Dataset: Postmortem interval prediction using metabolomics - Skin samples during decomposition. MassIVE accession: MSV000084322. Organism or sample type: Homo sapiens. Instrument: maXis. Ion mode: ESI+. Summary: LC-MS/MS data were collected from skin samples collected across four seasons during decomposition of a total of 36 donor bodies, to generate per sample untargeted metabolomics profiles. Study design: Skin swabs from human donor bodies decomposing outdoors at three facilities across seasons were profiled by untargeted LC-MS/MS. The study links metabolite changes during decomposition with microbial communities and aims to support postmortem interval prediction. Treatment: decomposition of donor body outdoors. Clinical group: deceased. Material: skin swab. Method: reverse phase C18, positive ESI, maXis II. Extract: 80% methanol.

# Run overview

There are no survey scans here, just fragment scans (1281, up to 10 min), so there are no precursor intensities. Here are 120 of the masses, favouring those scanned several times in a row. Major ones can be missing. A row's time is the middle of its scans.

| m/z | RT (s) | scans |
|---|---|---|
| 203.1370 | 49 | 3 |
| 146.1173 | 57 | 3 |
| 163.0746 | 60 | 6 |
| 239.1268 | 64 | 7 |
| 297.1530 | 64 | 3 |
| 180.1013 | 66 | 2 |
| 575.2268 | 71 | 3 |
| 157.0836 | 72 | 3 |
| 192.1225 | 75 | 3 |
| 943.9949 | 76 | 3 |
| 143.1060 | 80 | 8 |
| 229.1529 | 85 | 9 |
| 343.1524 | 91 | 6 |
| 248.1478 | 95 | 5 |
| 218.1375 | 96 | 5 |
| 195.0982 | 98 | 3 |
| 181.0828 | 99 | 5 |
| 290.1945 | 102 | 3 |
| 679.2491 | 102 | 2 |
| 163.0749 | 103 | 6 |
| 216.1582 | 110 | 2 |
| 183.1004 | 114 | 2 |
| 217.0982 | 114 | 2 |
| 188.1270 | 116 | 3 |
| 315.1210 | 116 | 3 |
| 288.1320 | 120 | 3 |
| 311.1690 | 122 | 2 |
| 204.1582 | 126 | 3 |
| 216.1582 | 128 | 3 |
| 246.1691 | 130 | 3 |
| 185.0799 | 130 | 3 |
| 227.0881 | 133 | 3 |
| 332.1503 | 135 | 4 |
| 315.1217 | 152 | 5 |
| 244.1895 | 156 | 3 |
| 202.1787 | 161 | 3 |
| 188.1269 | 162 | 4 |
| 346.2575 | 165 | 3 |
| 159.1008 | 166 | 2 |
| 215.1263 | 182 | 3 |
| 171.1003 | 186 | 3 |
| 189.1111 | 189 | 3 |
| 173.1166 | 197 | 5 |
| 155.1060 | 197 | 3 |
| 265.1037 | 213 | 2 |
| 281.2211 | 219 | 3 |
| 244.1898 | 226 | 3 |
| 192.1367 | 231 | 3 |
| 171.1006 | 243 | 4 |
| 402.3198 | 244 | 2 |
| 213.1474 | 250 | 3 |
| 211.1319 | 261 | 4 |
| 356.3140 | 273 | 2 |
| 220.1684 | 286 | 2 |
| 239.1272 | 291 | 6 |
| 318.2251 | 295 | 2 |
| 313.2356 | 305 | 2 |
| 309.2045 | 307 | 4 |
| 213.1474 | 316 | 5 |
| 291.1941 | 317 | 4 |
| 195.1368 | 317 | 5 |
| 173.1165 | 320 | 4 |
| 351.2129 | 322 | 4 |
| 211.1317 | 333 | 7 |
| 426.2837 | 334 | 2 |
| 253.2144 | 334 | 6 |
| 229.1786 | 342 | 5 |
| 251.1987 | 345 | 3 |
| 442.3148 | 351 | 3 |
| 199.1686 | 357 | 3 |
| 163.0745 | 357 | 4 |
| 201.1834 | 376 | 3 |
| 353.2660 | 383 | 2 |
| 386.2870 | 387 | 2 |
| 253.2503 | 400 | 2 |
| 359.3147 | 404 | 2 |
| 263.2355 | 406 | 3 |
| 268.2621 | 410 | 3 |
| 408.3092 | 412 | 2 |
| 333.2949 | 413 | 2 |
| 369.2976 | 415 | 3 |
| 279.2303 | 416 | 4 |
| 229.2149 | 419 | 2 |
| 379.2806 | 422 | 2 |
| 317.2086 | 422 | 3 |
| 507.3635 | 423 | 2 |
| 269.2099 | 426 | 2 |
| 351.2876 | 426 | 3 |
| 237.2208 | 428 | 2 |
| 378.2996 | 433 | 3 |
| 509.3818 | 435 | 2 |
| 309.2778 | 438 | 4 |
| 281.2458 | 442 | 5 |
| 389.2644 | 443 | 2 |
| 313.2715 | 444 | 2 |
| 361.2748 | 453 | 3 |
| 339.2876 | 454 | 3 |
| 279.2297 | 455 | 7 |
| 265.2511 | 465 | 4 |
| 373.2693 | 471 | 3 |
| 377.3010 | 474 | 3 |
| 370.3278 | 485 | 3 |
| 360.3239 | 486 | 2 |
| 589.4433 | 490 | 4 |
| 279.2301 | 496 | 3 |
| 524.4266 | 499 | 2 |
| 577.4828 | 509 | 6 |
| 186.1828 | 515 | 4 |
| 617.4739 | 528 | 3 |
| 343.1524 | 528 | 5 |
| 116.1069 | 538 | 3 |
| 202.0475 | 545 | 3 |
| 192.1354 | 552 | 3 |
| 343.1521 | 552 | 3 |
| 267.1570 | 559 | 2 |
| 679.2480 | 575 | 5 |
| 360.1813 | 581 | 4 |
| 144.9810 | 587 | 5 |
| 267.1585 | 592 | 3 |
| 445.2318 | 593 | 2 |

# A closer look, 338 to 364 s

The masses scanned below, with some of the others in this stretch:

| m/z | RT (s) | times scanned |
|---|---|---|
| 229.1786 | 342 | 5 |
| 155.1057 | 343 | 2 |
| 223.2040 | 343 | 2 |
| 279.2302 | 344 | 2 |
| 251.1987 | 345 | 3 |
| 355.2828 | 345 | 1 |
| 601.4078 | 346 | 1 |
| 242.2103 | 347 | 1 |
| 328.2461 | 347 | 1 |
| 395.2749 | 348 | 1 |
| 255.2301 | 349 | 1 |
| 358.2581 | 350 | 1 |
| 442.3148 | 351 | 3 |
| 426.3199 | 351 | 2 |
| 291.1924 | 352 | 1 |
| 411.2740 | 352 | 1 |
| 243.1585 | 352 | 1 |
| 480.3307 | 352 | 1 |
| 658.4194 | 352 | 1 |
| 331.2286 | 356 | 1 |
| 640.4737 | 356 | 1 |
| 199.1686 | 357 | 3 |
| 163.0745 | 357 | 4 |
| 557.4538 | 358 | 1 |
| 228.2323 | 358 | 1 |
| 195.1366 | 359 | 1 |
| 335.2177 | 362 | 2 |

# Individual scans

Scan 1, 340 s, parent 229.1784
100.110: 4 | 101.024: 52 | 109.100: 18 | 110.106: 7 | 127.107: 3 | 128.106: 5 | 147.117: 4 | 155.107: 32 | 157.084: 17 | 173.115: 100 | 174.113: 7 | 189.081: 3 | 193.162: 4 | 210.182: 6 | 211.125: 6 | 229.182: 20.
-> Tentative composition C13H25O3+. This scan alone may not settle the call.
Peak formulas, by exact mass: 229.182 = C13H25O3+ precursor; 157.084 = C8H13O3+ (loss of C5H12); 155.107 = C9H15O2+ (loss of C4H10O); 109.100 = C8H13+; 101.024 = C4H5O3+

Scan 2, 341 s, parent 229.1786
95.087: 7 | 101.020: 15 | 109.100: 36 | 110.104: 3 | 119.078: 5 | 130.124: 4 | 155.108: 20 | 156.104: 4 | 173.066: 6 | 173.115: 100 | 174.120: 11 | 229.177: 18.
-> Tentative composition C13H25O3+. This scan alone may not settle the call.
Peak formulas, by exact mass: 173.115 = C9H17O3+ (loss of C4H8); 155.108 = C9H15O2+ (loss of C4H10O); 109.100 = C8H13+; 95.087 = C7H11+

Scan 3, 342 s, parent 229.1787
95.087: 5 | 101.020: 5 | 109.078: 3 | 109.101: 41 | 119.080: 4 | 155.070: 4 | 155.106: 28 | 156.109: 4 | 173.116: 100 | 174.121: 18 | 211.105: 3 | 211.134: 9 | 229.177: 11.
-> C13H25O3+; most likely C13H24O3 as [M+H]+. No structure assigned. This scan alone may not settle the call.
Peak formulas, by exact mass: 173.116 = C9H17O3+ (loss of C4H8); 155.106 = C9H15O2+ (loss of C4H10O); 109.101 = C8H13+; 95.087 = C7H11+

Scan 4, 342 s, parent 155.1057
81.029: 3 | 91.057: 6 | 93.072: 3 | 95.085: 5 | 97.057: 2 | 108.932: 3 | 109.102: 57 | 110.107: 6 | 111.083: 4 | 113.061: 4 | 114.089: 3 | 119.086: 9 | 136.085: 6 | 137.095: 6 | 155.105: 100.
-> C9H15O2+; most likely C9H14O2 as [M+H]+. No structure assigned. This scan alone may not settle the call.
Candidates for C9H14O2 [M+H]+, with the chance of each: Octahydrocoumarin, trans-(-)-, O=C1CCC2CCCCC2O1 0.39; 6-[(Z)-but-2-enyl]oxan-2-one, CC=CCC1CCCC(=O)O1 0.04; not listed 0.57
Peak formulas, by exact mass: 155.105 = C9H15O2+ precursor; 137.095 = C9H13O+ (loss of H2O); 119.086 = C9H11+ (loss of 2 H2O); 113.061 = C6H9O2+ (loss of C3H6); 109.102 = C8H13+ (loss of CH2O2); 95.085 = C7H11+ (loss of C2H4O2)

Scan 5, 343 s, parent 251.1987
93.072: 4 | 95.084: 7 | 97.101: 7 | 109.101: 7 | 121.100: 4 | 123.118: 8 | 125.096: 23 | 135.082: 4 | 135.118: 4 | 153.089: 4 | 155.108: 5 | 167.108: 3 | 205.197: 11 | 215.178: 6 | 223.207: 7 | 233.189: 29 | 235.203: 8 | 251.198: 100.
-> Composition C16H27O2+; not identified further.
Peak formulas, by exact mass: 251.198 = C16H27O2+ precursor; 233.189 = C16H25O+ (loss of H2O); 223.207 = C15H27O+ (loss of CO); 215.178 = C16H23+ (loss of 2 H2O); 205.197 = C15H25+ (loss of CH2O2); 167.108 = C10H15O2+ (loss of C6H12); 155.108 = C9H15O2+ (loss of C7H12); 153.089 = C9H13O2+ (loss of C7H14); 135.118 = C10H15+; 135.082 = C9H11O+; 125.096 = C8H13O+; 123.118 = C9H15+; 121.100 = C9H13+; 109.101 = C8H13+; 97.101 = C7H13+; 95.084 = C7H11+

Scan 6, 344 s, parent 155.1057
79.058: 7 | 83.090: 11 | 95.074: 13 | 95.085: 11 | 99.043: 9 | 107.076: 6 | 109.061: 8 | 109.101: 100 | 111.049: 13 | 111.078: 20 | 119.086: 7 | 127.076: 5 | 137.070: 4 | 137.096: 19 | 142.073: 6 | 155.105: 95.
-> C9H15O2+; most likely C9H14O2 as [M+H]+. No structure assigned. This scan alone may not settle the call.
Candidates for C9H14O2 [M+H]+, with the chance of each: 2-nonen-4-olide, CCCCCC1C=CC(=O)O1 0.39; 2-butan-2-yl-2,3-dihydropyran-6-one, CCC(C)C1CC=CC(=O)O1 0.05; 2-butyl-3-methyl-2H-furan-5-one, CCCCC1OC(=O)C=C1C 0.03; not listed 0.53
Peak formulas, by exact mass: 155.105 = C9H15O2+ precursor; 137.096 = C9H13O+ (loss of H2O); 127.076 = C7H11O2+ (loss of C2H4); 119.086 = C9H11+ (loss of 2 H2O); 109.101 = C8H13+ (loss of CH2O2); 99.043 = C5H7O2+ (loss of C4H8); 95.085 = C7H11+ (loss of C2H4O2)

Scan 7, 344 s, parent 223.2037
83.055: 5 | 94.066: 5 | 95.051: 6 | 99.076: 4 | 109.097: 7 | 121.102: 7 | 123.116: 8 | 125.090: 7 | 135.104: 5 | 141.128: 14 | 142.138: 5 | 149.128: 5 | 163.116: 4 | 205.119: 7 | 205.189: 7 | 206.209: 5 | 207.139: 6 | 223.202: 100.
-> No confident match or formula.

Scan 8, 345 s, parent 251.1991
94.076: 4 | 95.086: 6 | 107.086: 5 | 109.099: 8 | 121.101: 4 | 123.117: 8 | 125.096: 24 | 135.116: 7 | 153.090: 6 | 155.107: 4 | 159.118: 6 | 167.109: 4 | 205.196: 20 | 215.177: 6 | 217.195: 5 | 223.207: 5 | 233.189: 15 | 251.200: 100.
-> Composition C16H27O2+; not identified further.
Peak formulas, by exact mass: 251.200 = C16H27O2+ precursor; 233.189 = C16H25O+ (loss of H2O); 223.207 = C15H27O+ (loss of CO); 215.177 = C16H23+ (loss of 2 H2O); 205.196 = C15H25+ (loss of CH2O2); 155.107 = C9H15O2+ (loss of C7H12); 153.090 = C9H13O2+ (loss of C7H14); 135.116 = C10H15+; 125.096 = C8H13O+; 123.117 = C9H15+; 121.101 = C9H13+; 107.086 = C8H11+; 95.086 = C7H11+

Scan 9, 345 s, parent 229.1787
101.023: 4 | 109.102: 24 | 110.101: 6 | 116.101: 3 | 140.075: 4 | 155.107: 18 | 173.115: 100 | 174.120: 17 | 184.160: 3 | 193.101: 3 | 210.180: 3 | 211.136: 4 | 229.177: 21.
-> Tentative composition C13H25O3+. This scan alone may not settle the call. Some main peaks are unassigned, so the spectrum may be mixed.

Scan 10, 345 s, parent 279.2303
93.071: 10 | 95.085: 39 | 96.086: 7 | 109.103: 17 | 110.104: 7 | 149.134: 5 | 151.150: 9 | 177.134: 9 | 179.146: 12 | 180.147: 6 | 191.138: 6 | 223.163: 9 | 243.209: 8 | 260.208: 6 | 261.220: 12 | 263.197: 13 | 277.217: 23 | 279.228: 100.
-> Formula candidates: C18H31O2+, score 0.90. If C18H31O2+: fragment formulas: 261.220 C18H29O+, 243.209 C18H27+, 151.150 C11H19+, 149.134 C11H17+, 109.103 C8H13+, 95.085 C7H11+, 93.071 C7H9+. Mass differences fit H2O to 261.220, 2 H2O to 243.209.

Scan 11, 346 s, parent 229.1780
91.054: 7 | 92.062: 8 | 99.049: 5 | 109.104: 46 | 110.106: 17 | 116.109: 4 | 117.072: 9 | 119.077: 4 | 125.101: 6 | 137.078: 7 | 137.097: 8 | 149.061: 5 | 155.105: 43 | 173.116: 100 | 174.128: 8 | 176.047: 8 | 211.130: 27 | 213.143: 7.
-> Tentative composition C13H25O3+. Some main peaks are unassigned, so the spectrum may be mixed.

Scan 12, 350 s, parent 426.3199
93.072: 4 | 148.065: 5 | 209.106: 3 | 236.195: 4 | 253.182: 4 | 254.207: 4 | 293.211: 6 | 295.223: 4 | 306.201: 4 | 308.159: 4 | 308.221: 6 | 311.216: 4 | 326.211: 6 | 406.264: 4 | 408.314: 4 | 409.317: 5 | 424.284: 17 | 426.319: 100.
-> Unassigned.

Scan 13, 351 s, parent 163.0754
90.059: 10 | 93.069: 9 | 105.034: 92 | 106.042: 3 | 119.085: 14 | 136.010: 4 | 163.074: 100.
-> C10H11O2+; most likely C10H10O2 as [M+H]+. No structure assigned.
Candidates for C10H10O2 [M+H]+, with the chance of each: 1-(7-methoxycyclohepta-1,3,4,6-tetraen-1-yl)ethanone, COC1=CC=C=CC=C1C(C)=O 0.22; Allyl benzoate, C=CCOC(=O)c1ccccc1 0.17; Benzoylacetone, CC(=O)CC(=O)c1ccccc1 0.16; not listed 0.45
Peak formulas, by exact mass: 163.074 = C10H11O2+ precursor; 119.085 = C9H11+ (loss of CO2); 105.034 = C7H5O+ (loss of C3H6O); 93.069 = C7H9+ (loss of C3H2O2)

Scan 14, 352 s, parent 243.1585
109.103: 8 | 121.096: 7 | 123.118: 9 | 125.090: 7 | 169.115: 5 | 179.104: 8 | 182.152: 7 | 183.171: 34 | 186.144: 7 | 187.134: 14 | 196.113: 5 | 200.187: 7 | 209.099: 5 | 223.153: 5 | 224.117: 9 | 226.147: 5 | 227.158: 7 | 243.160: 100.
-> Mass differences fit HF to 223.153. By mass alone: 123.118 C9H15+, 121.096 C4H13N2O2+, 109.103 C8H13+.

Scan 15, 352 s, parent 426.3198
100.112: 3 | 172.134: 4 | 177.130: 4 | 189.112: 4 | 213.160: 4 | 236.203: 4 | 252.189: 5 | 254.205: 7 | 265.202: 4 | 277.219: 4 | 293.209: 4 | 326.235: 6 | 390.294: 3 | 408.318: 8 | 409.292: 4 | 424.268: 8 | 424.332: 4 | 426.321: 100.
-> Mass differences fit NH3 to 409.292. By mass alone: 100.112 C6H14N+.

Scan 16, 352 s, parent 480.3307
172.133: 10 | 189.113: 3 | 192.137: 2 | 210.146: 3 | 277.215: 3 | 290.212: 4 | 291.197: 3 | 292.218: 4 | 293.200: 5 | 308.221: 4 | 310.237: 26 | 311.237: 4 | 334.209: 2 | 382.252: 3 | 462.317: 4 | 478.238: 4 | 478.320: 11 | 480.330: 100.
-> Tentative composition C27H46NO6+.
Peak formulas, by exact mass: 480.330 = C27H46NO6+ precursor; 462.317 = C27H44NO5+ (loss of H2O); 310.237 = C18H32NO3+; 308.221 = C18H30NO3+; 291.197 = C18H27O3+; 290.212 = C18H28NO2+; 277.215 = C18H29O2+; 192.137 = C12H18NO+; 189.113 = C9H17O4+; 172.133 = C9H18NO2+

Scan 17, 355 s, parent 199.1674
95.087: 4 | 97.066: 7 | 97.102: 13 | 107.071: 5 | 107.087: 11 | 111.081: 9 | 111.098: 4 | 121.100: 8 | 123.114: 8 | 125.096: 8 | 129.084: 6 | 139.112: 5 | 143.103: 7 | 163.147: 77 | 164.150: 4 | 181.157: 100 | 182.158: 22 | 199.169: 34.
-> [M+H]+ of C12H22O2; probably gamma-Dodecalactone, CCCCCCCCC1CCC(=O)O1 or a near isomer.
Peak formulas, by exact mass: 199.169 = C12H23O2+ precursor; 181.157 = C12H21O+ (loss of H2O); 163.147 = C12H19+ (loss of 2 H2O); 139.112 = C9H15O+ (loss of C3H8O); 125.096 = C8H13O+ (loss of C4H10O); 121.100 = C9H13+; 111.081 = C7H11O+ (loss of C5H12O); 107.087 = C8H11+; 97.102 = C7H13+; 97.066 = C6H9O+

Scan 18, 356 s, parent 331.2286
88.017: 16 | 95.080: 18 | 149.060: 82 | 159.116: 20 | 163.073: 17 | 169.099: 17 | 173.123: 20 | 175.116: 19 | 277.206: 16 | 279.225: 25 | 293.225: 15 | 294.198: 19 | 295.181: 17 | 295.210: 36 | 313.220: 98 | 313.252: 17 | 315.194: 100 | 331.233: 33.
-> Tentative composition C21H31O3+. This scan alone may not settle the call.

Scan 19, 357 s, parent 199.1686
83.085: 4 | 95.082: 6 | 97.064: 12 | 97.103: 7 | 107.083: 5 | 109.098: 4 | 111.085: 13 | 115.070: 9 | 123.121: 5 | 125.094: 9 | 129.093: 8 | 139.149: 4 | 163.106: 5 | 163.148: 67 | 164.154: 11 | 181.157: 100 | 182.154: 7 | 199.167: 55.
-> Formula candidates: C12H23O2+, score 0.91. The first would be C12H22O2 as [M+H]+. If C12H23O2+: assigned ions: 181.157 C12H21O+, 163.148 C12H19+, 139.149 C10H19+, 97.103 C7H13+, 97.064 C6H9O+, 83.085 C6H11+. Mass differences fit H2O to 181.157, 2 H2O to 163.148.

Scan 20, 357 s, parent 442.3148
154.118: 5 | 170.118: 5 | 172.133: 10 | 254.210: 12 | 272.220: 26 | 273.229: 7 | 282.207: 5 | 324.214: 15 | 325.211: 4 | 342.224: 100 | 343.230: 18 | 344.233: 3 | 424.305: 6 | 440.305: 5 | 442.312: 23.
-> Formula candidates: C24H44NO6+, score 0.85. The first would be C24H43NO6 as [M+H]+. If C24H44NO6+: assigned ions: 424.305 C24H42NO5+, 342.224 C18H32NO5+, 324.214 C18H30NO4+, 282.207 C16H28NO3+, 272.220 C15H30NO3+, 254.210 C15H28NO2+, 172.133 C9H18NO2+, 170.118 C9H16NO2+.

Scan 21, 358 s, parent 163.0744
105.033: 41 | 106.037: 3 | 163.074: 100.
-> Composition C10H11O2+; not identified further.
Candidates for C10H10O2 [M+H]+, with the chance of each: Benzoylacetone, CC(=O)CC(=O)c1ccccc1 0.29; Allyl benzoate, C=CCOC(=O)c1ccccc1 0.10; not listed 0.61
Peak formulas, by exact mass: 163.074 = C10H11O2+ precursor; 105.033 = C7H5O+ (loss of C3H6O)

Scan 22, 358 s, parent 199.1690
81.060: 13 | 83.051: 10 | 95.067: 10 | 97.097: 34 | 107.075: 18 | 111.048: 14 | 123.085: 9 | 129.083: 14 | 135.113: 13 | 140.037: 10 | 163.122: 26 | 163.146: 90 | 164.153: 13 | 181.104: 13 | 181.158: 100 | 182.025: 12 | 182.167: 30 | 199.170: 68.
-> [M+H]+ of C12H22O2; a weak lead is 5-Dodecanolide, CCCCCCCC1CCCC(=O)O1 or something close to it.

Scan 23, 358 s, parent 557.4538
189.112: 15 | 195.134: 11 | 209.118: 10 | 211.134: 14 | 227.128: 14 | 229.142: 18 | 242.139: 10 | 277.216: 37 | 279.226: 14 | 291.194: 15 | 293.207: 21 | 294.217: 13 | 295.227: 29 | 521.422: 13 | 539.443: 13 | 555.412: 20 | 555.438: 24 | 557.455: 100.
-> Tentative composition C36H61O4+. This scan alone may not settle the call.
Peak formulas, by exact mass: 557.455 = C36H61O4+ precursor; 539.443 = C36H59O3+ (loss of H2O); 295.227 = C18H31O3+; 291.194 = C18H27O3+; 277.216 = C18H29O2+; 229.142 = C12H21O4+; 227.128 = C12H19O4+; 211.134 = C12H19O3+; 209.118 = C12H17O3+; 189.112 = C9H17O4+

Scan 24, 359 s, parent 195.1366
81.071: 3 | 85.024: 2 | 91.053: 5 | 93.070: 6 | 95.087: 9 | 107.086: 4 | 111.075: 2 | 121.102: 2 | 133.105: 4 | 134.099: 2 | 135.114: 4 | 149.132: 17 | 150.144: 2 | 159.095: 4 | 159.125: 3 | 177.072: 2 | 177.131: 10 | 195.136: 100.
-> Composition C12H19O2+; not identified further.
Peak formulas, by exact mass: 195.136 = C12H19O2+ precursor; 149.132 = C11H17+ (loss of CH2O2); 121.102 = C9H13+ (loss of C3H6O2); 107.086 = C8H11+ (loss of C4H8O2); 95.087 = C7H11+; 93.070 = C7H9+; 91.053 = C7H7+; 81.071 = C6H9+

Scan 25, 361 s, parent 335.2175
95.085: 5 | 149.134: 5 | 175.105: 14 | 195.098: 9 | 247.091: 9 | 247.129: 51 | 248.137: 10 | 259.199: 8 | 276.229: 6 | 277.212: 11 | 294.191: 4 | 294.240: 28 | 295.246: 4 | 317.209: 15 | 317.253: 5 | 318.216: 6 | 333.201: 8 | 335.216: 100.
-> Tentative composition C18H32NaO4+. Another ion of the same compound would help confirm this.
Peak formulas, by exact mass: 335.216 = C18H32NaO4+ precursor; 317.209 = C18H30NaO3+ (loss of H2O); 277.212 = C16H30NaO2+ (loss of C2H2O2); 247.129 = C13H20NaO3+ (loss of C5H12O); 195.098 = C9H16NaO3+; 149.134 = C11H17+

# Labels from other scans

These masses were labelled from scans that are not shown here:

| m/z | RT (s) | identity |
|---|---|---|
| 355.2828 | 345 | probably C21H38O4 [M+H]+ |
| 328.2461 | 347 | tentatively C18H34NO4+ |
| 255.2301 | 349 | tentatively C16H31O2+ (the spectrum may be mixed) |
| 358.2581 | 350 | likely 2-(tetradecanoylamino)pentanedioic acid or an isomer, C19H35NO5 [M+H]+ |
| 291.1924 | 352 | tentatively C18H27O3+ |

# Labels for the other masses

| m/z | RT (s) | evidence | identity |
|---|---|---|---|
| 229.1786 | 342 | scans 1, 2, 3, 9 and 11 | probably C13H24O3 [M+H]+ |
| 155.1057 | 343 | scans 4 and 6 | probably C9H14O2 [M+H]+ |
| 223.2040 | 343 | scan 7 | unlabelled |
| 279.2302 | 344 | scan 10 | unlabelled |
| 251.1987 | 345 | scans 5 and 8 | C16H27O2+ |
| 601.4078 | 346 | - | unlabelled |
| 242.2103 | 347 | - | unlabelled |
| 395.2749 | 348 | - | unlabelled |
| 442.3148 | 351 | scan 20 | unlabelled |
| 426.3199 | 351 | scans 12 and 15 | unlabelled |
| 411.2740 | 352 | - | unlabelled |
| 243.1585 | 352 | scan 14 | unlabelled |
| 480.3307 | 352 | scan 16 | tentatively C27H46NO6+ |
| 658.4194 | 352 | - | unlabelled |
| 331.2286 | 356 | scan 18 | tentatively C21H31O3+ |
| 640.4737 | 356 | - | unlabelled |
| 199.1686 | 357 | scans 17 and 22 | likely gamma-Dodecalactone or an isomer, C12H22O2 [M+H]+ |
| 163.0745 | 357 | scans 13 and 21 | probably C10H10O2 [M+H]+ |
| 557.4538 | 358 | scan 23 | tentatively C36H61O4+ |
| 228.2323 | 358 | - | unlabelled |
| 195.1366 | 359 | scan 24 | C12H19O2+ |
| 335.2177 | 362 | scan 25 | tentatively C18H32NaO4+ |